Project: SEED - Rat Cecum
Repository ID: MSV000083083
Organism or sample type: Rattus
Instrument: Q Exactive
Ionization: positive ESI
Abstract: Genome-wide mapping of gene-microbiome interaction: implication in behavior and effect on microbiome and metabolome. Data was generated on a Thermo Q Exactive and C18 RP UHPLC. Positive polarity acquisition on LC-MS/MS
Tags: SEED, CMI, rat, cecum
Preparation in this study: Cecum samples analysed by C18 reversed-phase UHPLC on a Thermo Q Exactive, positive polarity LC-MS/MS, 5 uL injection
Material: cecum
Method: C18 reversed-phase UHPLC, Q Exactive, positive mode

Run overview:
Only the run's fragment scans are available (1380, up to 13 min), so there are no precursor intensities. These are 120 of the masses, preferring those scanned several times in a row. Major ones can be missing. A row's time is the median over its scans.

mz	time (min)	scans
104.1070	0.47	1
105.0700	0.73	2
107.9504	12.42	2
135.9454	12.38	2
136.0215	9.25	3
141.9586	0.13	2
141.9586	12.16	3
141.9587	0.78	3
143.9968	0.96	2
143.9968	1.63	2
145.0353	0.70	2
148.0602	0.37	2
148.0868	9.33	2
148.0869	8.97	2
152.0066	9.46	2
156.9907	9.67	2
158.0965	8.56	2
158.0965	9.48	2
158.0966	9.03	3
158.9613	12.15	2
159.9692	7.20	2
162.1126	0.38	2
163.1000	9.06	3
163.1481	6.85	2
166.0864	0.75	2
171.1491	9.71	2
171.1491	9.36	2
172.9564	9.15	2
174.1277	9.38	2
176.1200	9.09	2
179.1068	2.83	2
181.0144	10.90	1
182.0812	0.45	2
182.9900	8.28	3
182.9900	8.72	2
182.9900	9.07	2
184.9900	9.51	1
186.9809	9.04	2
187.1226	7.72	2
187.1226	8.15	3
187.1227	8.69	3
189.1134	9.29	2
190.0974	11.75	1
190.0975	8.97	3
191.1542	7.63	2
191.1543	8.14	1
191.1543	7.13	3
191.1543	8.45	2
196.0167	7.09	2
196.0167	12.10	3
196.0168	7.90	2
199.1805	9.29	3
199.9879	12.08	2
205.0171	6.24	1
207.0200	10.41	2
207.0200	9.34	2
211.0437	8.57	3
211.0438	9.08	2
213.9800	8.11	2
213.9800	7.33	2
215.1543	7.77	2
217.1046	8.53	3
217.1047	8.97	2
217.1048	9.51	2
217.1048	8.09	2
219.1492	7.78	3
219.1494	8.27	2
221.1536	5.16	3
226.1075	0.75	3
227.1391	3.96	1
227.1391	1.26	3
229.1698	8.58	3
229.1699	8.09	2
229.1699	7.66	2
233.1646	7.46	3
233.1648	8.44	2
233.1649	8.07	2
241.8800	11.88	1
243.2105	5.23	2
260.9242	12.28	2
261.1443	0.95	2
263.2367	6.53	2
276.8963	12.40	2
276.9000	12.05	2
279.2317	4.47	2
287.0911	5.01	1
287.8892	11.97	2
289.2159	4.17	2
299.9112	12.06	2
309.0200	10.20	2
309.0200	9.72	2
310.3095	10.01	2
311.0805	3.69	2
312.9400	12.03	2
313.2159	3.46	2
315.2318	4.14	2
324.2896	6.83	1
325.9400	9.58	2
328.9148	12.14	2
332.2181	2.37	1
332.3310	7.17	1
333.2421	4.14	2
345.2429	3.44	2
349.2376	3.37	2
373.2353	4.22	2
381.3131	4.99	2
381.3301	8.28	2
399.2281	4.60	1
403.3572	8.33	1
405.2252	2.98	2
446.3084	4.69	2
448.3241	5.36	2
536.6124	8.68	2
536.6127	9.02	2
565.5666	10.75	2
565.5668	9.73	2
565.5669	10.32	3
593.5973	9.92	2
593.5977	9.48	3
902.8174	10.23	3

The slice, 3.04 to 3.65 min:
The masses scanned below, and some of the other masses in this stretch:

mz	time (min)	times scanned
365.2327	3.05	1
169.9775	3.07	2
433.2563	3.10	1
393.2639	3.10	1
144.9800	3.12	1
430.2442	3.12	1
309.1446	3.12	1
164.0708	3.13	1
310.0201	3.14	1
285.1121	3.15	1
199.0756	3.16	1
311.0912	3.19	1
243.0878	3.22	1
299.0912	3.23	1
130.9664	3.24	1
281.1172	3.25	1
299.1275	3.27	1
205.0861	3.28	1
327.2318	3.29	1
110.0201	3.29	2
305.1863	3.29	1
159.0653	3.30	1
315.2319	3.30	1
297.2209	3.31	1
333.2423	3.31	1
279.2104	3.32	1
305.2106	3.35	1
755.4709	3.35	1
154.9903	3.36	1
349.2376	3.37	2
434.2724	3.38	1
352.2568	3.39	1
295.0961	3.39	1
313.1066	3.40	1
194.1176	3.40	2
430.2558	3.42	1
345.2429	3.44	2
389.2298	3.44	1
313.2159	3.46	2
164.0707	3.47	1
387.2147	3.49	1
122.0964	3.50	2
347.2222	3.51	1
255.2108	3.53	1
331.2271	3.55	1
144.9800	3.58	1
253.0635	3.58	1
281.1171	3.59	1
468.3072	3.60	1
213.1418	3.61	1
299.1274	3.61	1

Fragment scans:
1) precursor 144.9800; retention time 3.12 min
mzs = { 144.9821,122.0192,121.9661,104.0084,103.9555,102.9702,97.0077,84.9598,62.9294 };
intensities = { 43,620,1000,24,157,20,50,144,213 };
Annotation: Likely inorganic or metal-containing ion. Confidence 0.80.

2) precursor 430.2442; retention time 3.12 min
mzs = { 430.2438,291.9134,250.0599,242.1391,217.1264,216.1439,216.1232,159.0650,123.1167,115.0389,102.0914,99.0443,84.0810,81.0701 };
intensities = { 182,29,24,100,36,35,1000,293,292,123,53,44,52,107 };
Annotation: [M+H]+ of C21H35NO8, probably COC(=O)CCC(=O)OCCN1C(C)(C)CC(OC(=O)CCC(=O)OC)CC1(C)C. Confidence 0.78.
Candidates for C21H35NO8 [M+H]+, with the chance of each:
  COC(=O)CCC(=O)OCCN1C(C)(C)CC(OC(=O)CCC(=O)OC)CC1(C)C, p=0.78
  something else, p=0.22
Assigned peaks:
  430.2438 precursor
  242.1391 C12H20NO4+ (C9H16O4 lost)
  216.1232 C10H18NO4+
  159.0650 C7H11O4+ (*CCOC(=O)CCC(=O)OC)
  123.1167 C9H15+
  115.0389 C5H7O3+ (*C(=O)CCC(=O)OC)
  102.0914 C5H12NO+
  99.0443 C5H7O2+
  84.0810 C5H10N+ tetrahydropyridinium (piperidine type)
  81.0701 C6H9+

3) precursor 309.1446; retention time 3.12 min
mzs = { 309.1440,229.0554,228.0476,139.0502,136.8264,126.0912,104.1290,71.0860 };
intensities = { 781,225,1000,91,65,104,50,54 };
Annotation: Composition C15H21N2O5+; not identified further. A better scan would help confirm this. Some main peaks are unassigned, so the spectrum may be mixed.

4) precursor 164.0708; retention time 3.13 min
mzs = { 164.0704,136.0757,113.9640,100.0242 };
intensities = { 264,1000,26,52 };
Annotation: Tentative composition C9H10NO2+. A better scan would help confirm this. Confidence 0.88.
Assigned peaks:
  164.0704 precursor
  136.0757 C8H10NO+ (CO lost)

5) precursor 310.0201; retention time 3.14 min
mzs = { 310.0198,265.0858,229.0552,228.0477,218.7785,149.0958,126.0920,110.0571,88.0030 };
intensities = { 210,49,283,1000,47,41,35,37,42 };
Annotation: Tentative composition C13H12NO4S2+. Confidence 0.69.
Assigned peaks:
  310.0198 precursor
  229.0552 C13H11NOS+•
  228.0477 C13H10NOS+ (H2O3S lost)
  88.0030 C2H2NO3+

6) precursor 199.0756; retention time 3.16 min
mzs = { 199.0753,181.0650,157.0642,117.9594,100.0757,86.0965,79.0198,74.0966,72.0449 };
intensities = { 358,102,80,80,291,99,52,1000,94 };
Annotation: Tentative composition C13H11O2+. The call may need more than this one scan. Some main peaks are unassigned, so the spectrum may be mixed.

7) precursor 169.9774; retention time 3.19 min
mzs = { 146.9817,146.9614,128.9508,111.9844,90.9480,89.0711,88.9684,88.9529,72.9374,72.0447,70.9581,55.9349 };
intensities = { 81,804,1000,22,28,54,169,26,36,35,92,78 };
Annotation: Likely inorganic or metal-containing ion. Confidence 0.80.

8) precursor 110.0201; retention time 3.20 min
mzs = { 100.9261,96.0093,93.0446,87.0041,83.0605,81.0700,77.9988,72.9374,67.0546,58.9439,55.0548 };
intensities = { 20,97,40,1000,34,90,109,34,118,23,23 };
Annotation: Likely inorganic or metal-containing ion. A better scan would help confirm this. Confidence 0.90.

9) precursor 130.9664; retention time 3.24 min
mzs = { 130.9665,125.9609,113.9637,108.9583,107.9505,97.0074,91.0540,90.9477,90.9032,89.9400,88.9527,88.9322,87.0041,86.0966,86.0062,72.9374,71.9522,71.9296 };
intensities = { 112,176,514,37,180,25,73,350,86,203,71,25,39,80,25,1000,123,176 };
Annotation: Likely inorganic or metal-containing ion. Confidence 0.80.

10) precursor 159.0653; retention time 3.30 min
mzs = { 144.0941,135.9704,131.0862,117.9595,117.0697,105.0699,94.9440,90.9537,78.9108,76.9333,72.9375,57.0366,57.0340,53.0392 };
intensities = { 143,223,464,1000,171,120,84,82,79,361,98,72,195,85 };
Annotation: Tentative composition C7H11O4+. A better scan would help confirm this.

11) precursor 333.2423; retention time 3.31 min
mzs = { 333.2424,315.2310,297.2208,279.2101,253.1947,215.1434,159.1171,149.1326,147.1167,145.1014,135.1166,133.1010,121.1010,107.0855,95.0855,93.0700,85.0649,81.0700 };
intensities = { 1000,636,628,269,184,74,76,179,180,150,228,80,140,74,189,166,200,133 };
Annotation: [M+H]+ of C21H32O3; a weak lead is Alfaxalone, CC(=O)C1CCC2C3CCC4CC(O)CCC4(C)C3C(=O)CC12C or something close to it. Confidence 0.70.
Candidates for C21H32O3 [M+H]+, with the chance of each:
  Alfaxalone, CC(=O)C1CCC2C3CCC4CC(O)CCC4(C)C3C(=O)CC12C, p=0.47
  CC(=O)C1CCC2C3CCC4CC(O)CCC4(C)C3C3OC3C12C, p=0.07
  CC(=O)C1CCC2C3CCC4CC(O)CCC4(C)C34OC4CC12C, p=0.05
  CC1OC2C(=O)C3C(CCC4CC(O)CCC43C)C3CCC1C23C, p=0.05
  CC(=O)C1CCC2C3CCC4CCC(O)CC4(C)C3C(=O)CC12C, p=0.05
  something else, p=0.31
Assigned peaks:
  333.2424 precursor
  315.2310 C21H31O2+ (H2O lost)
  297.2208 C21H29O+ (2 H2O lost)
  279.2101 C21H27+ (3 H2O lost)
  253.1947 C19H25+
  215.1434 C15H19O+ (C6H14O2 lost)
  159.1171 C12H15+ (C9H18O3 lost)
  149.1326 C11H17+ (C10H16O3 lost)
  147.1167 C11H15+ (C10H18O3 lost)
  145.1014 C11H13+ (C10H20O3 lost)
  135.1166 C10H15+ (C11H18O3 lost)
  133.1010 C10H13+
  121.1010 C9H13+
  107.0855 C8H11+
  95.0855 C7H11+
  93.0700 C7H9+
  85.0649 C5H9O+
  81.0700 C6H9+

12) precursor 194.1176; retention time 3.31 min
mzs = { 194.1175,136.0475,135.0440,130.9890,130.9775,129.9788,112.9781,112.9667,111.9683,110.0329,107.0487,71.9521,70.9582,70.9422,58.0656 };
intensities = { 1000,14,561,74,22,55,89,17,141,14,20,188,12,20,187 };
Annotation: C11H16NO2+; most likely C11H16NO2 as [M]+. No structure assigned. Confidence 0.81.
Candidates for C11H16NO2 [M]+, with the chance of each:
  (4-carboxyphenyl)methyl-trimethylazanium, C[N+](C)(C)Cc1ccc(C(=O)O)cc1, p=0.48
  (3-carboxyphenyl)methyl-trimethylazanium, C[N+](C)(C)Cc1cccc(C(=O)O)c1, p=0.03
  something else, p=0.49
Assigned peaks:
  194.1175 precursor
  135.0440 C8H7O2+ (C3H9N lost)
  58.0656 C3H8N+ (C8H8O2 lost)

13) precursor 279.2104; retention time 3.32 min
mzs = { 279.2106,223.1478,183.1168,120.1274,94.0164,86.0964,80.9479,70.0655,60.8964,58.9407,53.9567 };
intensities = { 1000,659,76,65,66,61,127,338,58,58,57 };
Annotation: Mass differences fit C4H8 to 223.1478. By mass alone: 86.0964 C5H12N+, 70.0655 C4H8N+. Often a marker: 70.0655 (proline immonium); isomers are possible.

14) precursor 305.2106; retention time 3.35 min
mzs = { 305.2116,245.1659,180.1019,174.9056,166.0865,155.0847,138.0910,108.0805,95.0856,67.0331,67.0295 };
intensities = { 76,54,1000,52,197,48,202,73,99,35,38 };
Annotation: By mass alone: 95.0856 C7H11+.

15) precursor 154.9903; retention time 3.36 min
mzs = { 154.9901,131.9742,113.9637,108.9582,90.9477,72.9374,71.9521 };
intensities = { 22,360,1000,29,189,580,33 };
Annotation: Likely inorganic or metal-containing ion. Confidence 0.80.

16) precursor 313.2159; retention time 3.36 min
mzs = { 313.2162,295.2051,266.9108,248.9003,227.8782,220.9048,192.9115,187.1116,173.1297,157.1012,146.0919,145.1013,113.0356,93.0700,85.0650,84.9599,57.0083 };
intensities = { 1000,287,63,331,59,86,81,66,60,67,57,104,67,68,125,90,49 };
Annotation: Composition C21H29O2+; not identified further.

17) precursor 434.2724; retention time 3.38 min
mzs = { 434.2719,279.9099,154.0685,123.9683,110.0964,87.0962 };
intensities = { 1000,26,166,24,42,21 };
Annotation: Tentative formulas, best first: C25H40NO3S+, score 0.26. By mass alone: 110.0964 C7H12N+.

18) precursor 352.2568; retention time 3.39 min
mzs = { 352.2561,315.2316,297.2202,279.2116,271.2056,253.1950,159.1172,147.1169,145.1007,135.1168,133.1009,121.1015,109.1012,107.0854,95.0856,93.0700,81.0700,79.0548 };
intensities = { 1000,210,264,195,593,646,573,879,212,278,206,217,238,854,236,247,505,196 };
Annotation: By mass alone: 147.1169 C11H15+, 145.1007 C11H13+, 135.1168 C10H15+, 133.1009 C10H13+, 121.1015 C9H13+, 109.1012 C8H13+, 107.0854 C8H11+, 95.0856 C7H11+, 93.0700 C7H9+, 81.0700 C6H9+.

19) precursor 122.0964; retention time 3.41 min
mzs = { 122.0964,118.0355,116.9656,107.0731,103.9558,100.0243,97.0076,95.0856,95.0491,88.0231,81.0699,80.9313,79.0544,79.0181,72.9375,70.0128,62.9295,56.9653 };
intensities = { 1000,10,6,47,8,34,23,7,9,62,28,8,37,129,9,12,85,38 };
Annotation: Composition C8H12N+; not identified further. A better scan would help confirm this.

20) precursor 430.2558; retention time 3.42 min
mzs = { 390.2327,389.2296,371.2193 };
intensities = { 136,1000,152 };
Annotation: Tentative composition C23H37NNaO5+. Another ion of the same compound would help confirm this. Confidence 0.89.
Assigned peaks:
  389.2296 C21H34NaO5+ (C2H3N lost)
  371.2193 C21H32NaO4+ (C2H5NO lost)

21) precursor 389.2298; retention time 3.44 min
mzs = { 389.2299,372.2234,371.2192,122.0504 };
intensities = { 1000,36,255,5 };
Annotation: C21H34NaO5+; most likely C21H34O5 as [M+Na]+. No structure assigned. Confidence 0.86.
Candidates for C21H34O5 [M+Na]+, with the chance of each:
  Arbaprostil, CCCCCC(C)(O)C=CC1C(O)CC(=O)C1CC=CCCCC(=O)O, p=0.44
  15(R)-15-methyl Prostaglandin D2, CCCCCC(C)(O)C=CC1C(=O)CC(O)C1CC=CCCCC(=O)O, p=0.09
  CCCCC(C)C(O)C=CC1C(O)CC(=O)C1CC=CCCCC(=O)O, p=0.07
  CCCCCC(O)C=C(C)C1C(O)CC(=O)C1CC=CCCCC(=O)O, p=0.04
  something else, p=0.36
Assigned peaks:
  389.2299 precursor
  371.2192 C21H32NaO4+ (H2O lost)

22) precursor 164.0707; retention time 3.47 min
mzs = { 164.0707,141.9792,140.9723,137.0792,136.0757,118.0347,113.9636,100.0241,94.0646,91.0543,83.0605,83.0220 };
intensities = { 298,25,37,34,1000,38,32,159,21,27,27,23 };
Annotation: Composition C9H10NO2+; not identified further. A better scan would help confirm this. Confidence 0.96.
Candidates for C9H11NO3 [M+H-H2O]+, with the chance of each:
  Tyrosine, NC(Cc1ccc(O)cc1)C(=O)O, p=0.13
  2-(2-imino-6-oxocyclohexylidene)propanoic acid, CC(C(=O)O)=C1C(=N)CCCC1=O, p=0.05
  CC(=O)c1c(CO)cnc(C)c1O, p=0.04
  3-Hydroxyphenylalanine, NC(Cc1cccc(O)c1)C(=O)O, p=0.03
  something else, p=0.75
Assigned peaks:
  164.0707 precursor
  136.0757 C8H10NO+ (CO lost)

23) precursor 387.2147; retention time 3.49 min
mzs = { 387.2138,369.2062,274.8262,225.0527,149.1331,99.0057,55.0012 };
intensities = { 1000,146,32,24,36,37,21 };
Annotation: Composition C21H32NaO5+; not identified further. A better scan would help confirm this.

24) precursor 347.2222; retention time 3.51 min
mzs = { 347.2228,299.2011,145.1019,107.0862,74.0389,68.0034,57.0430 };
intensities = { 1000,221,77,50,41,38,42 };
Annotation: Tentative composition C21H31O4+. Confidence 0.80.
Candidates for C21H30O4 [M+H]+, with the chance of each:
  COC1CCC2(C)C(=CC(=O)C3C2CCC2(C)C3CCC23OCO3)C1, p=0.14
  something else, p=0.86
Assigned peaks:
  347.2228 precursor
  299.2011 C20H27O2+ (CH4O2 lost)
  145.1019 C11H13+
  107.0862 C8H11+

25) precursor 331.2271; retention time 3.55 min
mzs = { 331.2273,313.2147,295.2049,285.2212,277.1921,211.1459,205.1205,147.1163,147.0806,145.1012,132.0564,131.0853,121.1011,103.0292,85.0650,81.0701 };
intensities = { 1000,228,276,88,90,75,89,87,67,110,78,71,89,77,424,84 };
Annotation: Composition C21H31O3+; not identified further. Confidence 1.00. Likely class: Steroids and steroid derivatives.
Assigned peaks:
  331.2273 precursor
  295.2049 C21H27O+ (2 H2O lost)
  285.2212 C20H29O+ (CH2O2 lost)
  147.1163 C11H15+ (C10H16O3 lost)
  147.0806 C10H11O+ (C11H20O2 lost)
  145.1012 C11H13+ (C10H18O3 lost)
  132.0564 C9H8O+•
  131.0853 C10H11+
  121.1011 C9H13+
  85.0650 C5H9O+
  81.0701 C6H9+

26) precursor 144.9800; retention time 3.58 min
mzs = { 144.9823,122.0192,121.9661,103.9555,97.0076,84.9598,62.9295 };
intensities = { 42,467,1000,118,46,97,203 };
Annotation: Likely inorganic or metal-containing ion. Confidence 0.80.

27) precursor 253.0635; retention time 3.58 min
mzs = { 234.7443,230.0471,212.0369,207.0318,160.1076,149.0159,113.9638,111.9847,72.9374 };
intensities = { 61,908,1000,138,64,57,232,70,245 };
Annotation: Probably not a sample metabolite as such: iron adduct ion, FeC10H17N2O2+. Confidence 0.66.

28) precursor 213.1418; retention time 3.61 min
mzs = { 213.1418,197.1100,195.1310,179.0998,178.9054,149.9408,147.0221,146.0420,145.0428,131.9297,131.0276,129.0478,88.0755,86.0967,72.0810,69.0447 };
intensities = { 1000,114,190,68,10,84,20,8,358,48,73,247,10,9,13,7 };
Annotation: Likely inorganic or metal-containing ion. A better scan would help confirm this. Confidence 0.78.

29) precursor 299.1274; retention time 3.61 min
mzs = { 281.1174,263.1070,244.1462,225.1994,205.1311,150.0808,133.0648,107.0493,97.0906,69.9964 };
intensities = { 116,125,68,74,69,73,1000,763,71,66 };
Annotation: [M+H]+ of C18H18O4; probably Enterolactone, O=C1OCC(Cc2cccc(O)c2)C1Cc1cccc(O)c1 or a near isomer. Confidence 0.90.
Candidates for C18H18O4 [M+H]+, with the chance of each:
  Enterolactone, O=C1OCC(Cc2cccc(O)c2)C1Cc1cccc(O)c1, p=0.44
  something else, p=0.56
Assigned peaks:
  281.1174 C18H17O3+ (H2O lost)
  263.1070 C18H15O2+ (2 H2O lost)
  133.0648 C9H9O+ (C9H10O3 lost)
  107.0493 C7H7O+ (C11H12O3 lost)

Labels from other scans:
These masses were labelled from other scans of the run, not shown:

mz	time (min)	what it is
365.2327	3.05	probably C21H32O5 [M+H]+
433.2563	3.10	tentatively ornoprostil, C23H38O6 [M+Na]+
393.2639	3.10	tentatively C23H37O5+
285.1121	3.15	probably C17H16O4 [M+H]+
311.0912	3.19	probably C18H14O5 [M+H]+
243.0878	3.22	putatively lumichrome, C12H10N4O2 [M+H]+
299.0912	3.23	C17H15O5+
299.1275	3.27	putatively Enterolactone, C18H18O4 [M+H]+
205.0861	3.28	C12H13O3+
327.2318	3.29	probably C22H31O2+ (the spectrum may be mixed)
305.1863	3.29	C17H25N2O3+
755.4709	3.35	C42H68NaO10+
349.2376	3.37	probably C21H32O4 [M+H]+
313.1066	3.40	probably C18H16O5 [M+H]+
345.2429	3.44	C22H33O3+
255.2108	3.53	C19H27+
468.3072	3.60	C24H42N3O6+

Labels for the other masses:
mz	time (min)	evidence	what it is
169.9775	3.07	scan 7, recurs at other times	probably an inorganic or metal-containing ion (perhaps background, or a peak's tail)
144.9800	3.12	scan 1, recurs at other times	probably an inorganic or metal-containing ion (perhaps background, or a peak's tail)
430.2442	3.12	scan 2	likely COC(=O)CCC(=O)OCCN1C(C)(C)CC(OC(=O)CCC(=O)OC)CC1(C)C, C21H35NO8 [M+H]+, usually a lab contaminant
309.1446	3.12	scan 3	probably C15H21N2O5+ (the spectrum may be mixed)
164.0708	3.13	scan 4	tentatively C9H10NO2+
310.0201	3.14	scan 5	tentatively C13H12NO4S2+
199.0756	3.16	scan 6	tentatively C13H11O2+ (the spectrum may be mixed)
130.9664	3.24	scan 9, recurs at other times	probably an inorganic or metal-containing ion (perhaps background, or a peak's tail)
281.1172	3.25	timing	probably [M+H-H2O]+ of the molecule that gives 299.1275 (putatively Enterolactone)
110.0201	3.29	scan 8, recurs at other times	probably an inorganic or metal-containing ion (perhaps background, or a peak's tail)
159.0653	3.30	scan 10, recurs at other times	tentatively C7H11O4+ (perhaps background, or a peak's tail)
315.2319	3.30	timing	probably [M+H-H2O]+ of the molecule that gives 333.2423 (tentatively Alfaxalone or an isomer)
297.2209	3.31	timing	probably [M+H-2H2O]+ of the molecule that gives 333.2423 (tentatively Alfaxalone or an isomer)
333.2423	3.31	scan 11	tentatively Alfaxalone or an isomer, C21H32O3 [M+H]+
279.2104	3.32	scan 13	unassigned
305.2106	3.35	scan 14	unassigned
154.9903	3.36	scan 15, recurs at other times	probably an inorganic or metal-containing ion (perhaps background, or a peak's tail)
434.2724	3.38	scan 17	unassigned
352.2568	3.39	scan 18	unassigned
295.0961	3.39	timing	probably [M+H-H2O]+ of the molecule that gives 313.1066 (C18H16O5)
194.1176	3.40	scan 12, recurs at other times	probably C11H16NO2 [M]+ (perhaps background, or a peak's tail)
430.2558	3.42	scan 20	tentatively C23H37NNaO5+
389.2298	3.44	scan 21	probably C21H34O5 [M+Na]+
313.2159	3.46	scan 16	probably C21H29O2+
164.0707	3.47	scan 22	probably C9H10NO2+
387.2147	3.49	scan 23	probably C21H32NaO5+
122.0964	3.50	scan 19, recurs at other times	probably C8H12N+ (perhaps background, or a peak's tail)
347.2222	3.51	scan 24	tentatively C21H31O4+
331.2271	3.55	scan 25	C21H31O3+
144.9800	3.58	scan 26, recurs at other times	probably an inorganic or metal-containing ion (perhaps background, or a peak's tail)
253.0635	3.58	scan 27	probably an iron adduct ion
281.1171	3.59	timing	probably [M+H-H2O]+ of the molecule that gives 299.1274 (likely Enterolactone or an isomer)
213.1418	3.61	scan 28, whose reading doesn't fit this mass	unassigned
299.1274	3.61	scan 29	likely Enterolactone or an isomer, C18H18O4 [M+H]+

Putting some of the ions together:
- At 3.27 min, 2 masses probably come from one molecule, putatively Enterolactone (C18H18O4): 299.1275 [M+H]+ and 281.1172 [M+H-H2O]+.
- At 3.31 min, 3 masses probably come from one molecule, tentatively Alfaxalone or an isomer (C21H32O3): 333.2423 [M+H]+, 315.2319 [M+H-H2O]+ and 297.2209 [M+H-2H2O]+.
- At 3.40 min, 2 masses probably come from one molecule, C18H16O5: 313.1066 [M+H]+ and 295.0961 [M+H-H2O]+.
- At 3.61 min, 2 masses probably come from one molecule, likely Enterolactone or an isomer (C18H18O4): 299.1274 [M+H]+ and 281.1171 [M+H-H2O]+.